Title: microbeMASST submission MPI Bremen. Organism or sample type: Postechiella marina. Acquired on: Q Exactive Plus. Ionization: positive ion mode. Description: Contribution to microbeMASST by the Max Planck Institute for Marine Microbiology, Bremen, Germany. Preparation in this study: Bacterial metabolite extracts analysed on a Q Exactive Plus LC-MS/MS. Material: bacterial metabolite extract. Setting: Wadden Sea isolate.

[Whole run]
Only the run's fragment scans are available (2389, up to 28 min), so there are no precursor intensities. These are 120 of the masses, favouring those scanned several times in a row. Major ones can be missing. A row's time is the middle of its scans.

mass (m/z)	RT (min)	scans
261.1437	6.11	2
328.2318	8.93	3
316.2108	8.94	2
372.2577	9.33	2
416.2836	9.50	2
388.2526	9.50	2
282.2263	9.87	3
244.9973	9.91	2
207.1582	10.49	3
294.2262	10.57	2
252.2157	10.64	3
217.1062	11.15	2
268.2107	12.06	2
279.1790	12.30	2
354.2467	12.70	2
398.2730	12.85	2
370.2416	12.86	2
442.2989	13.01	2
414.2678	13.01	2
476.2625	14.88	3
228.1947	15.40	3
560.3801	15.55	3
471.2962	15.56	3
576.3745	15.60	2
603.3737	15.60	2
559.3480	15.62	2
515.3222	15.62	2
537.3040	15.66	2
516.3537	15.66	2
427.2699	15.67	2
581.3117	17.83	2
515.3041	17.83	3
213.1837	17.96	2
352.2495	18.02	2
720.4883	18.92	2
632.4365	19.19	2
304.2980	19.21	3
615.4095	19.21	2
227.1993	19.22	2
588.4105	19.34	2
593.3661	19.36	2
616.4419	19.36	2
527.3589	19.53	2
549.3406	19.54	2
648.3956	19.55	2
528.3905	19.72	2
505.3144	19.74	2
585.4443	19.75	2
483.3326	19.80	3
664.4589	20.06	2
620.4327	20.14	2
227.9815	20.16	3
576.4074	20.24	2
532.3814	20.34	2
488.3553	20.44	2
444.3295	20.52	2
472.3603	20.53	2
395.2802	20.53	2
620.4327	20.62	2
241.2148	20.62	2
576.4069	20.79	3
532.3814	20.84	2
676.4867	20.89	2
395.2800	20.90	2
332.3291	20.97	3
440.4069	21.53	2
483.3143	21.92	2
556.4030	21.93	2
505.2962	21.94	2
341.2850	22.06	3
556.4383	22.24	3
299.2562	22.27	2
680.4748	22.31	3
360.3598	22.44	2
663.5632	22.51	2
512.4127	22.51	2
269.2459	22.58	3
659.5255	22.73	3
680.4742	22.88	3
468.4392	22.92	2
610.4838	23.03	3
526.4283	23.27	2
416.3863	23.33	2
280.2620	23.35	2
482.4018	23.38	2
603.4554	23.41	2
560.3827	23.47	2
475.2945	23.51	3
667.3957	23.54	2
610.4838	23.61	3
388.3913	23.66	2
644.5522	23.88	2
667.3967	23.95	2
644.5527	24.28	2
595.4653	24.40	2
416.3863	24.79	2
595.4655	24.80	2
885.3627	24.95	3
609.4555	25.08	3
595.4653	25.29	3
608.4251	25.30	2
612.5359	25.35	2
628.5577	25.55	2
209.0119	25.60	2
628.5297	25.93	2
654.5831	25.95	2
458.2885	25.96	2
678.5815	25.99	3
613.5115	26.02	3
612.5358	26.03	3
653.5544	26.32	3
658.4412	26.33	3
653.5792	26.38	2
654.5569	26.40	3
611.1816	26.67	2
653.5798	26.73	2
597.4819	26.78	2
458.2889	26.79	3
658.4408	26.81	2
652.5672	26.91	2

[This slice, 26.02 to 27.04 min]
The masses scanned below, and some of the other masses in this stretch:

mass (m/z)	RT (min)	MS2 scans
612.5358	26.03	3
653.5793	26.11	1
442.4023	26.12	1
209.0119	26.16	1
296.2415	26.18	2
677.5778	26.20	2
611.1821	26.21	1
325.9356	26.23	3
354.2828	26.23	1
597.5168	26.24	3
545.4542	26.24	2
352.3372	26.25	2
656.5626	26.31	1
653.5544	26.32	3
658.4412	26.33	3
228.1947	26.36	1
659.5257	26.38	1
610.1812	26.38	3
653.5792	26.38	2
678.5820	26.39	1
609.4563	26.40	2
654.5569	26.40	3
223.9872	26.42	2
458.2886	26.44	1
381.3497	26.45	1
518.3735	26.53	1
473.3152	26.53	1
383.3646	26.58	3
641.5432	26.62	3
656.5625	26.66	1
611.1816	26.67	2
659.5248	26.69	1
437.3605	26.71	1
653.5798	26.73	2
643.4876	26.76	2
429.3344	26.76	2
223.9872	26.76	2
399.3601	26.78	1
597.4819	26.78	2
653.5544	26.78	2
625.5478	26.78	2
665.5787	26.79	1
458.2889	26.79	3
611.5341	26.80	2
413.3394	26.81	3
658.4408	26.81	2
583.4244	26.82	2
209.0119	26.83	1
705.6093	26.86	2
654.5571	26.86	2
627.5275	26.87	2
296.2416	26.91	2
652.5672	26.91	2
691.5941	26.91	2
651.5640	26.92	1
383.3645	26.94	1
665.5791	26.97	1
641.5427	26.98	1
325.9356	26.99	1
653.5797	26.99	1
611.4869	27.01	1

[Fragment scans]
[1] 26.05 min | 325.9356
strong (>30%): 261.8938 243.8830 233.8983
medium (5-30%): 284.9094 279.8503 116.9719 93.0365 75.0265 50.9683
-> Likely inorganic or metal-containing ion.

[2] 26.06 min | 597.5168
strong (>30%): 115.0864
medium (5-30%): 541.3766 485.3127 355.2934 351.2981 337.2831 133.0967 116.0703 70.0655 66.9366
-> Likely formula C35H68N2O5 ([M+H]+, ion C35H69N2O5+).
Ranked candidates for C35H68N2O5 [M+H]+: CCCCCCCCCCCCC(CC(=O)NC(CCCN)C(=O)O)OC(=O)CCCCCCCCCCCC(C)C (in silico) (10%); CC(C)CCCCCCCCCCCC(=O)OC(CCCCCCCCCC(C)C)CC(=O)NC(CCCN)C(=O)O (in silico) (5%); CCCCCCCCCCCCCCC(=O)OC(CCCCCCC)CCCCCCC(=O)NC(CCCN)C(=O)O (3%); 5-amino-2-(9-undecanoyloxynonadecanoylamino)pentanoic acid, CCCCCCCCCCC(=O)OC(CCCCCCCCCC)CCCCCCCC(=O)NC(CCCN)C(=O)O (3%); something else (79%)
Peak formulas, by exact mass: 70.0655: C4H8N+; 115.0864: C5H11N2O+; 116.0703: C5H10NO2+; 133.0967: C5H13N2O2+; 337.2831: C20H37N2O2+; 351.2981: C21H39N2O2+; 355.2934: C20H39N2O3+

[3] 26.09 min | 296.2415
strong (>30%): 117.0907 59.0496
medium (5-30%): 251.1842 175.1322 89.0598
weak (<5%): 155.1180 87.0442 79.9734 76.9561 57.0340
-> Likely formula C14H30O5 ([M+NH4]+, ion C14H34NO5+).
Ranked candidates for C14H30O5 [M+NH4]+: CCOCC(C)OCC(C)OCC(C)OCC(C)O (27%); 2-[2-[2-(2-ethoxypropoxy)propoxy]propoxy]propan-1-ol, CCOC(C)COC(C)COC(C)COC(C)CO (8%); CCOCCCOCCCOCCCOCCCO (in silico) (3%); something else (62%)
Peak formulas, by exact mass: 57.0340: C3H5O+; 59.0496: C3H7O+; 89.0598: C4H9O2+; 117.0907: C6H13O2+; 251.1842: C12H27O5+ (loss of C2H7N)

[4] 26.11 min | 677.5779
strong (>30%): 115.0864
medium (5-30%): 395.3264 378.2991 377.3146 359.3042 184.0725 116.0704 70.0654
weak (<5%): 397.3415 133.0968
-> Tentatively CCCC=CCC=CCCCCCCCC(=O)OC(CCCCCCCCCCC)CCCCCCCC(=O)NC(CCCN)C(=O)O or a related isomer (C41H76N2O5, [M+H]+).
Peak formulas, by exact mass: 70.0654: C4H8N+; 115.0864: C5H11N2O+; 116.0704: C5H10NO2+; 133.0968: C5H13N2O2+; 359.3042: C23H39N2O+; 377.3146: C23H41N2O2+; 378.2991: C23H40NO3+; 395.3264: C23H43N2O3+; 397.3415: C23H45N2O3+

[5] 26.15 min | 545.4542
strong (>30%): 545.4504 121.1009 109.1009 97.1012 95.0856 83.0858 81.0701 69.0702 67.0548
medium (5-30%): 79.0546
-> Best ion formula, uncertain: C35H61O4+.
Peak formulas, by exact mass: 67.0548: C5H7+; 69.0702: C5H9+; 79.0546: C6H7+; 81.0701: C6H9+; 83.0858: C6H11+; 95.0856: C7H11+; 97.1012: C7H13+; 109.1009: C8H13+; 121.1009: C9H13+; 545.4504: C35H61O4+ (precursor)

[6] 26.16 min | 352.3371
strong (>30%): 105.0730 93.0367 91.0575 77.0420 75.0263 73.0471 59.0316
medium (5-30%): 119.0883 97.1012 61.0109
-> Fragments with one fitting formula: 97.1012 C7H13+. No confident formula. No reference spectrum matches.

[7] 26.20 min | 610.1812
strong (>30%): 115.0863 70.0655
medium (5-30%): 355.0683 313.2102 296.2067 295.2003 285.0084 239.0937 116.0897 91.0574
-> Likely siloxane background ion. A better scan would help confirm this.

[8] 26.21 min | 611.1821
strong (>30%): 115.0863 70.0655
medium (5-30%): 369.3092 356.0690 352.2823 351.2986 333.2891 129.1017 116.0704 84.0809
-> Fragments with one fitting formula: 116.0704 C5H10NO2+, 115.0863 C5H11N2O+, 84.0809 C5H10N+, 70.0655 C4H8N+. Possible markers: 70.0655 (proline immonium). No confident formula. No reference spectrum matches.

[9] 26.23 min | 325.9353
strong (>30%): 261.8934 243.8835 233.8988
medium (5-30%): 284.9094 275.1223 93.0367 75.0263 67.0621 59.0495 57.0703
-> Likely inorganic or metal-containing ion.

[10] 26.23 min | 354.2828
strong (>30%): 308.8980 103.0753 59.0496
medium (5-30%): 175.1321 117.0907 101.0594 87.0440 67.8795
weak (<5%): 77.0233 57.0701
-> Best ion formula, uncertain: C17H40NO6+.
Peak formulas, by exact mass: 57.0701: C4H9+; 59.0496: C3H7O+; 77.0233: C2H5O3+; 87.0440: C4H7O2+; 101.0594: C5H9O2+; 103.0753: C5H11O2+; 117.0907: C6H13O2+; 175.1321: C9H19O3+

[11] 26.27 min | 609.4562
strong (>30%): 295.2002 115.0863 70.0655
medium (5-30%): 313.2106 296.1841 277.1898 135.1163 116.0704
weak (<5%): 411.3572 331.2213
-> Fragments with one fitting formula: 135.1163 C10H15+, 116.0704 C5H10NO2+, 115.0863 C5H11N2O+, 70.0655 C4H8N+. Possible markers: 70.0655 (proline immonium). No confident formula. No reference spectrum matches.

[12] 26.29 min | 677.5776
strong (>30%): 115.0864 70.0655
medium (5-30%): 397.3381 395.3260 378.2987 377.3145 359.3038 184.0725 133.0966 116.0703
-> Tentatively CCCC=CCC=CCCCCCCCC(=O)OC(CCCCCCCCCCC)CCCCCCCC(=O)NC(CCCN)C(=O)O or a related isomer (C41H76N2O5, [M+H]+).
Peak formulas, by exact mass: 70.0655: C4H8N+; 115.0864: C5H11N2O+; 116.0703: C5H10NO2+; 133.0966: C5H13N2O2+; 359.3038: C23H39N2O+; 377.3145: C23H41N2O2+; 378.2987: C23H40NO3+; 395.3260: C23H43N2O3+

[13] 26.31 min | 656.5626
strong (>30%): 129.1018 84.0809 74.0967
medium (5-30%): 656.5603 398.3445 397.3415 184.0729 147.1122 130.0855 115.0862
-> Fragments with one fitting formula: 147.1122 C6H15N2O2+, 115.0862 C5H11N2O+, 84.0809 C5H10N+, 74.0967 C4H12N+. Possible markers: 84.0809 (lysine or pipecolate immonium). No confident formula. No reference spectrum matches.

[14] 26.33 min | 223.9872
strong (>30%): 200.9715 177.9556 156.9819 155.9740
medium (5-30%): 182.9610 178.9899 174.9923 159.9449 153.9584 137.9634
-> Likely inorganic or metal-containing ion.

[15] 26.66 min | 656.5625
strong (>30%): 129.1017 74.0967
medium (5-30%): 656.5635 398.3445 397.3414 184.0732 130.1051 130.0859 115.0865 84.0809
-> Likely formula C38H74N2O6 ([M+H]+, ion C38H75N2O6+). What was isolated is the M+1 isotope of that ion.

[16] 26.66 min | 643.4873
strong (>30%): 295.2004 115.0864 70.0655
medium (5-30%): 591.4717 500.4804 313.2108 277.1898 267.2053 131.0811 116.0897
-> Best ion formula, uncertain: C35H67N2O8+. A better scan would help confirm this.
Peak formulas, by exact mass: 70.0655: C4H8N+; 115.0864: C5H11N2O+; 131.0811: C5H11N2O2+; 267.2053: C15H27N2O2+; 277.1898: C16H25N2O2+; 295.2004: C16H27N2O3+; 313.2108: C16H29N2O4+; 500.4804: C34H62NO+ (loss of CH5NO7)

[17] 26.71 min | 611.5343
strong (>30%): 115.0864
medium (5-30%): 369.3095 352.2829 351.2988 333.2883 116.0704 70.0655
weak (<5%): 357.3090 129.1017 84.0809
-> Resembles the [M+H]+ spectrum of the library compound (CCCCCCCCCCCCCCC(=O)OC(CCCCCCC)CCCCCCC(=O)NC(CCCN)C(=O)O, m/z 597.5201); the precursor differs by +CH2. That gives C36H70N2O5 ([M+H]+). The scaffold is a hypothesis.
Peak formulas, by exact mass: 70.0655: C4H8N+; 84.0809: C5H10N+; 115.0864: C5H11N2O+; 116.0704: C5H10NO2+; 129.1017: C6H13N2O+; 333.2883: C21H37N2O+; 351.2988: C21H39N2O2+; 352.2829: C21H38NO3+; 357.3090: C20H41N2O3+; 369.3095: C21H41N2O3+

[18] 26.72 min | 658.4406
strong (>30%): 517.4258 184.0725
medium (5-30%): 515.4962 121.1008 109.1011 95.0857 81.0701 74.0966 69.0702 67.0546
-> Ion formula C35H65NO8P+; adduct and structure open. Likely class: Glycerophospholipids.
Peak formulas, by exact mass: 67.0546: C5H7+; 69.0702: C5H9+; 74.0966: C4H12N+; 81.0701: C6H9+; 95.0857: C7H11+; 109.1011: C8H13+; 121.1008: C9H13+; 184.0725: C5H15NO4P+; 517.4258: C33H57O4+ (loss of C2H8NO4P)

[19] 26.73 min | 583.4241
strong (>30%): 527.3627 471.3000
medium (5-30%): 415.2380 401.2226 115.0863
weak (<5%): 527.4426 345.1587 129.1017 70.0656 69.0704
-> Likely formula C37H59O3P ([M+H]+, ion C37H60O3P+).
Ranked candidates for C37H59O3P [M+H]+: CCCCC(CC)COP1Oc2c(cc(C(C)(C)C)cc2C(C)(C)C)Cc2cc(C(C)(C)C)cc(C(C)(C)C)c2O1 (19%); CCCCCCCCOP1Oc2c(cc(C(C)(C)C)cc2C(C)(C)C)Cc2cc(C(C)(C)C)cc(C(C)(C)C)c2O1 (11%); CCCCCCCCOc1c(C(C)(C)C)cc(C(C)(C)C)c2c1Cc1cc(C(C)(C)C)cc(C(C)(C)C)c1OPO2 (3%); something else (67%)
Peak formulas, by exact mass: 401.2226: C24H34O3P+ (loss of C13H26); 415.2380: C25H36O3P+ (loss of C12H24); 471.3000: C29H44O3P+ (loss of C8H16); 527.3627: C33H52O3P+ (loss of C4H8)

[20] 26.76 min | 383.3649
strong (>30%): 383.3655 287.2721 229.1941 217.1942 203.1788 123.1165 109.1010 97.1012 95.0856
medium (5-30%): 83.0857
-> Ion formula C28H47+; adduct and structure open.
Peak formulas, by exact mass: 83.0857: C6H11+; 95.0856: C7H11+; 97.1012: C7H13+; 109.1010: C8H13+; 123.1165: C9H15+; 203.1788: C15H23+ (loss of C13H24); 217.1942: C16H25+ (loss of C12H22); 229.1941: C17H25+ (loss of C11H22); 287.2721: C21H35+ (loss of C7H12); 383.3655: C28H47+ (precursor)

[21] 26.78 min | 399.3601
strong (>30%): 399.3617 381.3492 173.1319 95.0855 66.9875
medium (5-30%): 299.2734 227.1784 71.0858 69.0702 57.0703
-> Ion formula C28H47O+; adduct and structure open. Likely class: Steroids and steroid derivatives.
Peak formulas, by exact mass: 57.0703: C4H9+; 69.0702: C5H9+; 71.0858: C5H11+; 95.0855: C7H11+; 173.1319: C13H17+; 227.1784: C17H23+ (loss of C11H24O); 299.2734: C22H35+ (loss of C6H12O); 381.3492: C28H45+ (loss of H2O); 399.3617: C28H47O+ (precursor)

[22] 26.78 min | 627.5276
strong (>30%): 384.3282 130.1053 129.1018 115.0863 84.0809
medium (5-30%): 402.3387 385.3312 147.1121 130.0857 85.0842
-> Likely formula C36H70N2O6 ([M+H]+, ion C36H71N2O6+). Likely class: Carboxylic acids and derivatives.
Peak formulas, by exact mass: 84.0809: C5H10N+; 115.0863: C5H11N2O+; 129.1018: C6H13N2O+; 130.0857: C6H12NO2+; 147.1121: C6H15N2O2+; 385.3312: C23H45O4+

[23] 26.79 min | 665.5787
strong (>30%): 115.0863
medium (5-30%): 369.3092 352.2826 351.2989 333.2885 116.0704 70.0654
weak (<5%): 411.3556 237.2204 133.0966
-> Likely formula C40H76N2O5 ([M+H]+, ion C40H77N2O5+). Likely class: Carboxylic acids and derivatives.
Ranked candidates for C40H76N2O5 [M+H]+: CCCCCCCCCCCCCC(CC(=O)NC(CCCN)C(=O)O)OC(=O)CCCCCCCCCC1CC1CCCCCC (47%); CCCCCCCCCC=CCCCCCCCC(=O)OC(CCCCCCCC)CCCCCCC(=O)NC(CCCN)C(=O)O (12%); CCCCCCC=CCCCCCCCC(=O)OC(CCCCCCCCCC)CCCCCCCC(=O)NC(CCCN)C(=O)O (3%); something else (38%)
Peak formulas, by exact mass: 70.0654: C4H8N+; 115.0863: C5H11N2O+; 116.0704: C5H10NO2+; 237.2204: C16H29O+; 333.2885: C21H37N2O+; 351.2989: C21H39N2O2+; 352.2826: C21H38NO3+; 369.3092: C21H41N2O3+

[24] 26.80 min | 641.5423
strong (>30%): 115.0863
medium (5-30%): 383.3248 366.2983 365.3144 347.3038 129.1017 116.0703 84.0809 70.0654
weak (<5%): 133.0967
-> Likely formula C37H72N2O6 ([M+H]+, ion C37H73N2O6+). Likely class: Carboxylic acids and derivatives.
Ranked candidates for C37H72N2O6 [M+H]+: CC(C)CCCCCCCCCCCC(CC(=O)NC(CCCN)C(=O)O)OC(=O)CC(O)CCCCCCCCCC(C)C (in silico) (12%); CC(C)CCCCCCCCCCCC(O)CC(=O)NC(CCCN)C(=O)OC(CCCCCCCCCC(C)C)CC(=O)O (in silico) (4%); something else (84%)
Peak formulas, by exact mass: 70.0654: C4H8N+; 84.0809: C5H10N+; 115.0863: C5H11N2O+; 116.0703: C5H10NO2+; 129.1017: C6H13N2O+; 347.3038: C22H39N2O+; 365.3144: C22H41N2O2+; 366.2983: C22H40NO3+; 383.3248: C22H43N2O3+

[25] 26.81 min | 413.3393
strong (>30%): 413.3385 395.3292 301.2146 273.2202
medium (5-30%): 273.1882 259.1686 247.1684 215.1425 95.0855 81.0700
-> Ion formula C28H45O2+; adduct and structure open.
Peak formulas, by exact mass: 81.0700: C6H9+; 95.0855: C7H11+; 215.1425: C15H19O+ (loss of C13H26O); 247.1684: C16H23O2+ (loss of C12H22); 259.1686: C17H23O2+ (loss of C11H22); 273.2202: C19H29O+ (loss of C9H16O); 301.2146: C20H29O2+ (loss of C8H16); 395.3292: C28H43O+ (loss of H2O); 413.3385: C28H45O2+ (precursor)

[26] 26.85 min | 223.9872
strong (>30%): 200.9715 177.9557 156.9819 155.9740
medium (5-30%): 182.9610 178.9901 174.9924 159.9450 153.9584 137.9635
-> Likely inorganic or metal-containing ion.

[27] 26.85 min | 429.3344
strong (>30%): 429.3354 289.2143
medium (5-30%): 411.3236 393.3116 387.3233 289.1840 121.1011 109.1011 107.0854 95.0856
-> Ion formula C28H45O3+; adduct and structure open.
Peak formulas, by exact mass: 95.0856: C7H11+; 107.0854: C8H11+; 109.1011: C8H13+; 121.1011: C9H13+; 289.2143: C19H29O2+ (loss of C9H16O); 387.3233: C26H43O2+ (loss of C2H2O); 411.3236: C28H43O2+ (loss of H2O); 429.3354: C28H45O3+ (precursor)

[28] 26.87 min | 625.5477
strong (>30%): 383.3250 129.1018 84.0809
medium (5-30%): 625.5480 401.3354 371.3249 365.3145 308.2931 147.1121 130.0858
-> Likely formula C37H72N2O5 ([M+H]+, ion C37H73N2O5+). Likely class: Carboxylic acids and derivatives.
Peak formulas, by exact mass: 84.0809: C5H10N+; 129.1018: C6H13N2O+; 130.0858: C6H12NO2+; 147.1121: C6H15N2O2+; 308.2931: C20H38NO+; 365.3145: C22H41N2O2+; 371.3249: C21H43N2O3+; 383.3250: C22H43N2O3+; 401.3354: C22H45N2O4+; 625.5480: C37H73N2O5+ (precursor)

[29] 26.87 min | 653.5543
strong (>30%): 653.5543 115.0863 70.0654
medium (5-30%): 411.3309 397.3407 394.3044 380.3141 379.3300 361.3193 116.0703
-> Likely formula C37H72N4O5 ([M+H]+, ion C37H73N4O5+). Likely class: Carboxylic acids and derivatives.
Peak formulas, by exact mass: 70.0654: C4H8N+; 115.0863: C5H11N2O+; 116.0703: C5H10NO2+; 361.3193: C23H41N2O+; 379.3300: C23H43N2O2+; 380.3141: C23H42NO3+; 394.3044: C22H40N3O3+; 397.3407: C23H45N2O3+; 411.3309: C22H43N4O3+; 653.5543: C37H73N4O5+ (precursor)

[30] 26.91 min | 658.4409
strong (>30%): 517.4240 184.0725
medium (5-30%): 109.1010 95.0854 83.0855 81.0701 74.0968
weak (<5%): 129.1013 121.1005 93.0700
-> Ion formula C35H65NO8P+; adduct and structure open. Likely class: Glycerophospholipids.
Peak formulas, by exact mass: 74.0968: C4H12N+; 81.0701: C6H9+; 83.0855: C6H11+; 93.0700: C7H9+; 95.0854: C7H11+; 109.1010: C8H13+; 121.1005: C9H13+; 184.0725: C5H15NO4P+; 517.4240: C33H57O4+ (loss of C2H8NO4P)

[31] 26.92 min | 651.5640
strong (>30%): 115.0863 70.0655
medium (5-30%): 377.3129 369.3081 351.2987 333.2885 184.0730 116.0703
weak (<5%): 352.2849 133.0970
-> Likely formula C39H74N2O5 ([M+H]+, ion C39H75N2O5+).
Ranked candidates for C39H74N2O5 [M+H]+: CCCCCCCCC=CCCCCCCCC(=O)OC(CCCCCCCCCCCCC)CC(=O)NC(CCCN)C(=O)O (in silico) (9%); CCCCCCCCC=CCCCCCCCC(=O)OC(CCCCCCCC)CCCCCCC(=O)NC(CCCN)C(=O)O (7%); something else (84%)
Peak formulas, by exact mass: 70.0655: C4H8N+; 115.0863: C5H11N2O+; 116.0703: C5H10NO2+; 133.0970: C5H13N2O2+; 333.2885: C21H37N2O+; 351.2987: C21H39N2O2+; 352.2849: C21H38NO3+; 369.3081: C21H41N2O3+

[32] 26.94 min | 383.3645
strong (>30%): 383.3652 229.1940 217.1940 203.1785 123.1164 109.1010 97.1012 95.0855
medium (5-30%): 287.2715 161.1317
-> Ion formula C28H47+; adduct and structure open.
Peak formulas, by exact mass: 95.0855: C7H11+; 97.1012: C7H13+; 109.1010: C8H13+; 123.1164: C9H15+; 161.1317: C12H17+; 203.1785: C15H23+ (loss of C13H24); 217.1940: C16H25+ (loss of C12H22); 229.1940: C17H25+ (loss of C11H22); 287.2715: C21H35+ (loss of C7H12); 383.3652: C28H47+ (precursor)

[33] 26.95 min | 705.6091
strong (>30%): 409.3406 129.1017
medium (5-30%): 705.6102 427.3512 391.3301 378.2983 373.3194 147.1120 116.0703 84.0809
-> Likely formula C43H80N2O5 ([M+H]+, ion C43H81N2O5+).
Peak formulas, by exact mass: 84.0809: C5H10N+; 116.0703: C5H10NO2+; 129.1017: C6H13N2O+; 147.1120: C6H15N2O2+; 373.3194: C24H41N2O+; 378.2983: C23H40NO3+; 391.3301: C24H43N2O2+; 409.3406: C24H45N2O3+; 427.3512: C24H47N2O4+; 705.6102: C43H81N2O5+ (precursor)

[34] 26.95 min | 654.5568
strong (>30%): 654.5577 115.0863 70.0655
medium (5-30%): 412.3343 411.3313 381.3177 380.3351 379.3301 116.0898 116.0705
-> Likely formula C37H72N4O5 ([M+H]+, ion C37H73N4O5+). Likely class: Carboxylic acids and derivatives. What was isolated is the M+1 isotope of that ion.

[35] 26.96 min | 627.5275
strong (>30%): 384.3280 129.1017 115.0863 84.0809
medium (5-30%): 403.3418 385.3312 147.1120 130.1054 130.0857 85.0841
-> Likely formula C36H70N2O6 ([M+H]+, ion C36H71N2O6+). Likely class: Carboxylic acids and derivatives.
Peak formulas, by exact mass: 84.0809: C5H10N+; 115.0863: C5H11N2O+; 129.1017: C6H13N2O+; 130.0857: C6H12NO2+; 147.1120: C6H15N2O2+; 385.3312: C23H45O4+; 403.3418: C23H47O5+

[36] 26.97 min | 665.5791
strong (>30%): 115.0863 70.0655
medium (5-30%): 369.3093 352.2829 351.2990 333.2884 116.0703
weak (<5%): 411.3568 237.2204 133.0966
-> Likely formula C40H76N2O5 ([M+H]+, ion C40H77N2O5+). Likely class: Carboxylic acids and derivatives.
Ranked candidates for C40H76N2O5 [M+H]+: CCCCCCCCCCCCCC(CC(=O)NC(CCCN)C(=O)O)OC(=O)CCCCCCCCCC1CC1CCCCCC (47%); CCCCCCCCCC=CCCCCCCCC(=O)OC(CCCCCCCC)CCCCCCC(=O)NC(CCCN)C(=O)O (12%); CCCCCCC=CCCCCCCCC(=O)OC(CCCCCCCCCC)CCCCCCCC(=O)NC(CCCN)C(=O)O (3%); something else (38%)
Peak formulas, by exact mass: 70.0655: C4H8N+; 115.0863: C5H11N2O+; 116.0703: C5H10NO2+; 237.2204: C16H29O+; 333.2884: C21H37N2O+; 351.2990: C21H39N2O2+; 352.2829: C21H38NO3+; 369.3093: C21H41N2O3+

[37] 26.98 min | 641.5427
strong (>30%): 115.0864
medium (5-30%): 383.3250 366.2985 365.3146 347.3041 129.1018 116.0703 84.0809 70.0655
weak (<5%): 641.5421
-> Likely formula C37H72N2O6 ([M+H]+, ion C37H73N2O6+). Likely class: Carboxylic acids and derivatives.
Ranked candidates for C37H72N2O6 [M+H]+: CC(C)CCCCCCCCCCCC(CC(=O)NC(CCCN)C(=O)O)OC(=O)CC(O)CCCCCCCCCC(C)C (in silico) (12%); CC(C)CCCCCCCCCCCC(O)CC(=O)NC(CCCN)C(=O)OC(CCCCCCCCCC(C)C)CC(=O)O (in silico) (4%); something else (84%)
Peak formulas, by exact mass: 70.0655: C4H8N+; 84.0809: C5H10N+; 115.0864: C5H11N2O+; 116.0703: C5H10NO2+; 129.1018: C6H13N2O+; 347.3041: C22H39N2O+; 365.3146: C22H41N2O2+; 366.2985: C22H40NO3+; 383.3250: C22H43N2O3+; 641.5421: C37H73N2O6+ (precursor)

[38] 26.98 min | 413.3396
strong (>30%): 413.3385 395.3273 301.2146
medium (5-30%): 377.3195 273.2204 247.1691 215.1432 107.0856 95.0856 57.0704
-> Ion formula C28H45O2+; adduct and structure open.
Ranked candidates for C28H44O2 [M+H]+: CC(C)CCCC(C)C1CCC2C3CC(=O)C45CC4C(=O)CCC5(C)C3CCC12C (10%); something else (90%)
Peak formulas, by exact mass: 57.0704: C4H9+; 95.0856: C7H11+; 107.0856: C8H11+; 215.1432: C15H19O+ (loss of C13H26O); 247.1691: C16H23O2+ (loss of C12H22); 273.2204: C19H29O+ (loss of C9H16O); 301.2146: C20H29O2+ (loss of C8H16); 377.3195: C28H41+ (loss of 2 H2O); 413.3385: C28H45O2+ (precursor)

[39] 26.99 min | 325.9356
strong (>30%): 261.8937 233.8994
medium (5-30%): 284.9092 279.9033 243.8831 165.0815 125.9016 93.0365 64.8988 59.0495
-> Likely inorganic or metal-containing ion.

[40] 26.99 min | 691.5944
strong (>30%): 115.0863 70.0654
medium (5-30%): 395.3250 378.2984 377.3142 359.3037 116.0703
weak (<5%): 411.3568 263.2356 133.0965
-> Tentatively CCCCCC=CCC=CCCCCCCCCCC(=O)OC(CCCCCCCC)CCCCCCCC(=O)NC(CCCN)C(=O)O or a related isomer (C42H78N2O5, [M+H]+).
Peak formulas, by exact mass: 70.0654: C4H8N+; 115.0863: C5H11N2O+; 116.0703: C5H10NO2+; 359.3037: C23H39N2O+; 377.3142: C23H41N2O2+; 378.2984: C23H40NO3+; 395.3250: C23H43N2O3+

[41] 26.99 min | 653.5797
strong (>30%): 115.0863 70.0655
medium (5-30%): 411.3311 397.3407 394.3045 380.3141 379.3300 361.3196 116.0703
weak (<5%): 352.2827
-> Likely formula C39H76N2O5 ([M+H]+, ion C39H77N2O5+). Likely class: Carboxylic acids and derivatives.
Ranked candidates for C39H76N2O5 [M+H]+: CCCCCCCCCCCCCCCC(=O)OC(CCCCCCCCCCCCCCC)CC(=O)NC(CCCN)C(=O)O (45%); something else (55%)
Peak formulas, by exact mass: 70.0655: C4H8N+; 115.0863: C5H11N2O+; 116.0703: C5H10NO2+; 352.2827: C21H38NO3+; 379.3300: C23H43N2O2+; 380.3141: C23H42NO3+; 397.3407: C23H45N2O3+

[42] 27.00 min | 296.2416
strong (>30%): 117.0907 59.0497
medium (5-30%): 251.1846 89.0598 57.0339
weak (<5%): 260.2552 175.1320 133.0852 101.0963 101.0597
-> Likely formula C14H30O5 ([M+NH4]+, ion C14H34NO5+).
Ranked candidates for C14H30O5 [M+NH4]+: CCOCC(C)OCC(C)OCC(C)OCC(C)O (27%); 2-[2-[2-(2-ethoxypropoxy)propoxy]propoxy]propan-1-ol, CCOC(C)COC(C)COC(C)COC(C)CO (8%); CCOCCCOCCCOCCCOCCCO (in silico) (3%); something else (62%)
Peak formulas, by exact mass: 57.0339: C3H5O+; 59.0497: C3H7O+; 89.0598: C4H9O2+; 117.0907: C6H13O2+; 251.1846: C12H27O5+ (loss of C2H7N)

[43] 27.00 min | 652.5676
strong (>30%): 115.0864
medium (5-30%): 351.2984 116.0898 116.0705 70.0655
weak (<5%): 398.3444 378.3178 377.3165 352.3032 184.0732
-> Likely formula C39H74N2O5 ([M+H]+, ion C39H75N2O5+). Likely class: Carboxylic acids and derivatives. What was isolated is the M+1 isotope of that ion.

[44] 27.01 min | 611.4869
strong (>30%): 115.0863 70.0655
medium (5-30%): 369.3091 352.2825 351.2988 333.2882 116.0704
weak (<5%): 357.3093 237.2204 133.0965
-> Fragments with one fitting formula: 116.0704 C5H10NO2+, 115.0863 C5H11N2O+, 70.0655 C4H8N+. Possible markers: 70.0655 (proline immonium). No confident formula. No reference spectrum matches.

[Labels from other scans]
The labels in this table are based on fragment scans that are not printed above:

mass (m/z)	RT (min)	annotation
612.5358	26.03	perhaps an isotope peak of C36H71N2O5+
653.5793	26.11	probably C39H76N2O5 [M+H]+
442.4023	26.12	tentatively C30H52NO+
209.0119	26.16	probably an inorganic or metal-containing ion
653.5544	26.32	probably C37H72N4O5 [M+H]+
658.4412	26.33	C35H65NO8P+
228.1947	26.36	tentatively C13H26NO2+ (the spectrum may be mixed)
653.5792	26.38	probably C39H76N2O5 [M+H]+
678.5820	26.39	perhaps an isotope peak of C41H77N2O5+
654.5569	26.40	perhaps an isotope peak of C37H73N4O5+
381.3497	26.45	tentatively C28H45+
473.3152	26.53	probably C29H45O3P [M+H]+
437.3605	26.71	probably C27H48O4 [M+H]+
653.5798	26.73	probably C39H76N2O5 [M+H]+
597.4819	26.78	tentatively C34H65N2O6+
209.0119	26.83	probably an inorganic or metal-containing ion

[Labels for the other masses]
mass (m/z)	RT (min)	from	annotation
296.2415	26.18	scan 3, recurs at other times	probably C14H30O5 [M+NH4]+ (perhaps background, or a peak's tail)
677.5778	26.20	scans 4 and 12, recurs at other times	tentatively CCCC=CCC=CCCCCCCCC(=O)OC(CCCCCCCCCCC)CCCCCCCC(=O)NC(CCCN)C(=O)O or an isomer, C41H76N2O5 [M+H]+ (perhaps background, or a peak's tail)
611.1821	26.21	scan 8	unassigned
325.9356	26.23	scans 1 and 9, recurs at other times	probably an inorganic or metal-containing ion (perhaps background, or a peak's tail)
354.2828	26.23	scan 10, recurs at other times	tentatively C17H40NO6+ (perhaps background, or a peak's tail)
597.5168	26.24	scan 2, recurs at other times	probably C35H68N2O5 [M+H]+ (perhaps background, or a peak's tail)
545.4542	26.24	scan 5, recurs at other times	tentatively C35H61O4+ (perhaps background, or a peak's tail)
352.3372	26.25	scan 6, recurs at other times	unassigned (perhaps background, or a peak's tail)
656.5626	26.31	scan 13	unassigned
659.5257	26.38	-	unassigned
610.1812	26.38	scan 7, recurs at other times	probably a siloxane background ion (perhaps background, or a peak's tail)
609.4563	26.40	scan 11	unassigned
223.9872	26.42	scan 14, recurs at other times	probably an inorganic or metal-containing ion (perhaps background, or a peak's tail)
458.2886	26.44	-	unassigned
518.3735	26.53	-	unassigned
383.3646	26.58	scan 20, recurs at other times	C28H47+ (perhaps background, or a peak's tail)
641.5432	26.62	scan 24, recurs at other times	probably C37H72N2O6 [M+H]+ (perhaps background, or a peak's tail)
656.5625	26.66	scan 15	perhaps an isotope peak of C38H75N2O6+
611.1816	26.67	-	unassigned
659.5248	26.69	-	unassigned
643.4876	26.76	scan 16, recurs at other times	tentatively C35H67N2O8+ (perhaps background, or a peak's tail)
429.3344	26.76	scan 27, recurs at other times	C28H45O3+ (perhaps background, or a peak's tail)
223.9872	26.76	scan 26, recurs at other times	probably an inorganic or metal-containing ion (perhaps background, or a peak's tail)
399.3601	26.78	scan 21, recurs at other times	C28H47O+ (perhaps background, or a peak's tail)
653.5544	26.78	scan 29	probably C37H72N4O5 [M+H]+
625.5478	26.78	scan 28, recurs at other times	probably C37H72N2O5 [M+H]+ (perhaps background, or a peak's tail)
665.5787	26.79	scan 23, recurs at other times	probably C40H76N2O5 [M+H]+ (perhaps background, or a peak's tail)
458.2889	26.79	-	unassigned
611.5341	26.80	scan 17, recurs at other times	probably C36H70N2O5 [M+H]+ (perhaps background, or a peak's tail)
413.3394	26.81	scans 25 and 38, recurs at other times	C28H45O2+ (perhaps background, or a peak's tail)
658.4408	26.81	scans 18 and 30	C35H65NO8P+
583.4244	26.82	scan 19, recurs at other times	probably C37H59O3P [M+H]+ (perhaps background, or a peak's tail)
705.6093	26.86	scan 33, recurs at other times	probably C43H80N2O5 [M+H]+ (perhaps background, or a peak's tail)
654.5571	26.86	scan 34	perhaps an isotope peak of C37H73N4O5+
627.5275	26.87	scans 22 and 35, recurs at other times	probably C36H70N2O6 [M+H]+ (perhaps background, or a peak's tail)
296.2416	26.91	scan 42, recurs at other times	probably C14H30O5 [M+NH4]+ (perhaps background, or a peak's tail)
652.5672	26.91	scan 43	perhaps an isotope peak of C39H75N2O5+
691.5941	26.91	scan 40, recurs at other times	tentatively CCCCCC=CCC=CCCCCCCCCCC(=O)OC(CCCCCCCC)CCCCCCCC(=O)NC(CCCN)C(=O)O or an isomer, C42H78N2O5 [M+H]+ (perhaps background, or a peak's tail)
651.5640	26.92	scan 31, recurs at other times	probably C39H74N2O5 [M+H]+ (perhaps background, or a peak's tail)
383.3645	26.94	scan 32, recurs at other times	C28H47+ (perhaps background, or a peak's tail)
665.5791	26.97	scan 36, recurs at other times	probably C40H76N2O5 [M+H]+ (perhaps background, or a peak's tail)
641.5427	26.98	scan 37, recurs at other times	probably C37H72N2O6 [M+H]+ (perhaps background, or a peak's tail)
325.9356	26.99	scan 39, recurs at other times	probably an inorganic or metal-containing ion (perhaps background, or a peak's tail)
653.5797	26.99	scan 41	probably C39H76N2O5 [M+H]+
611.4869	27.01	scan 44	unassigned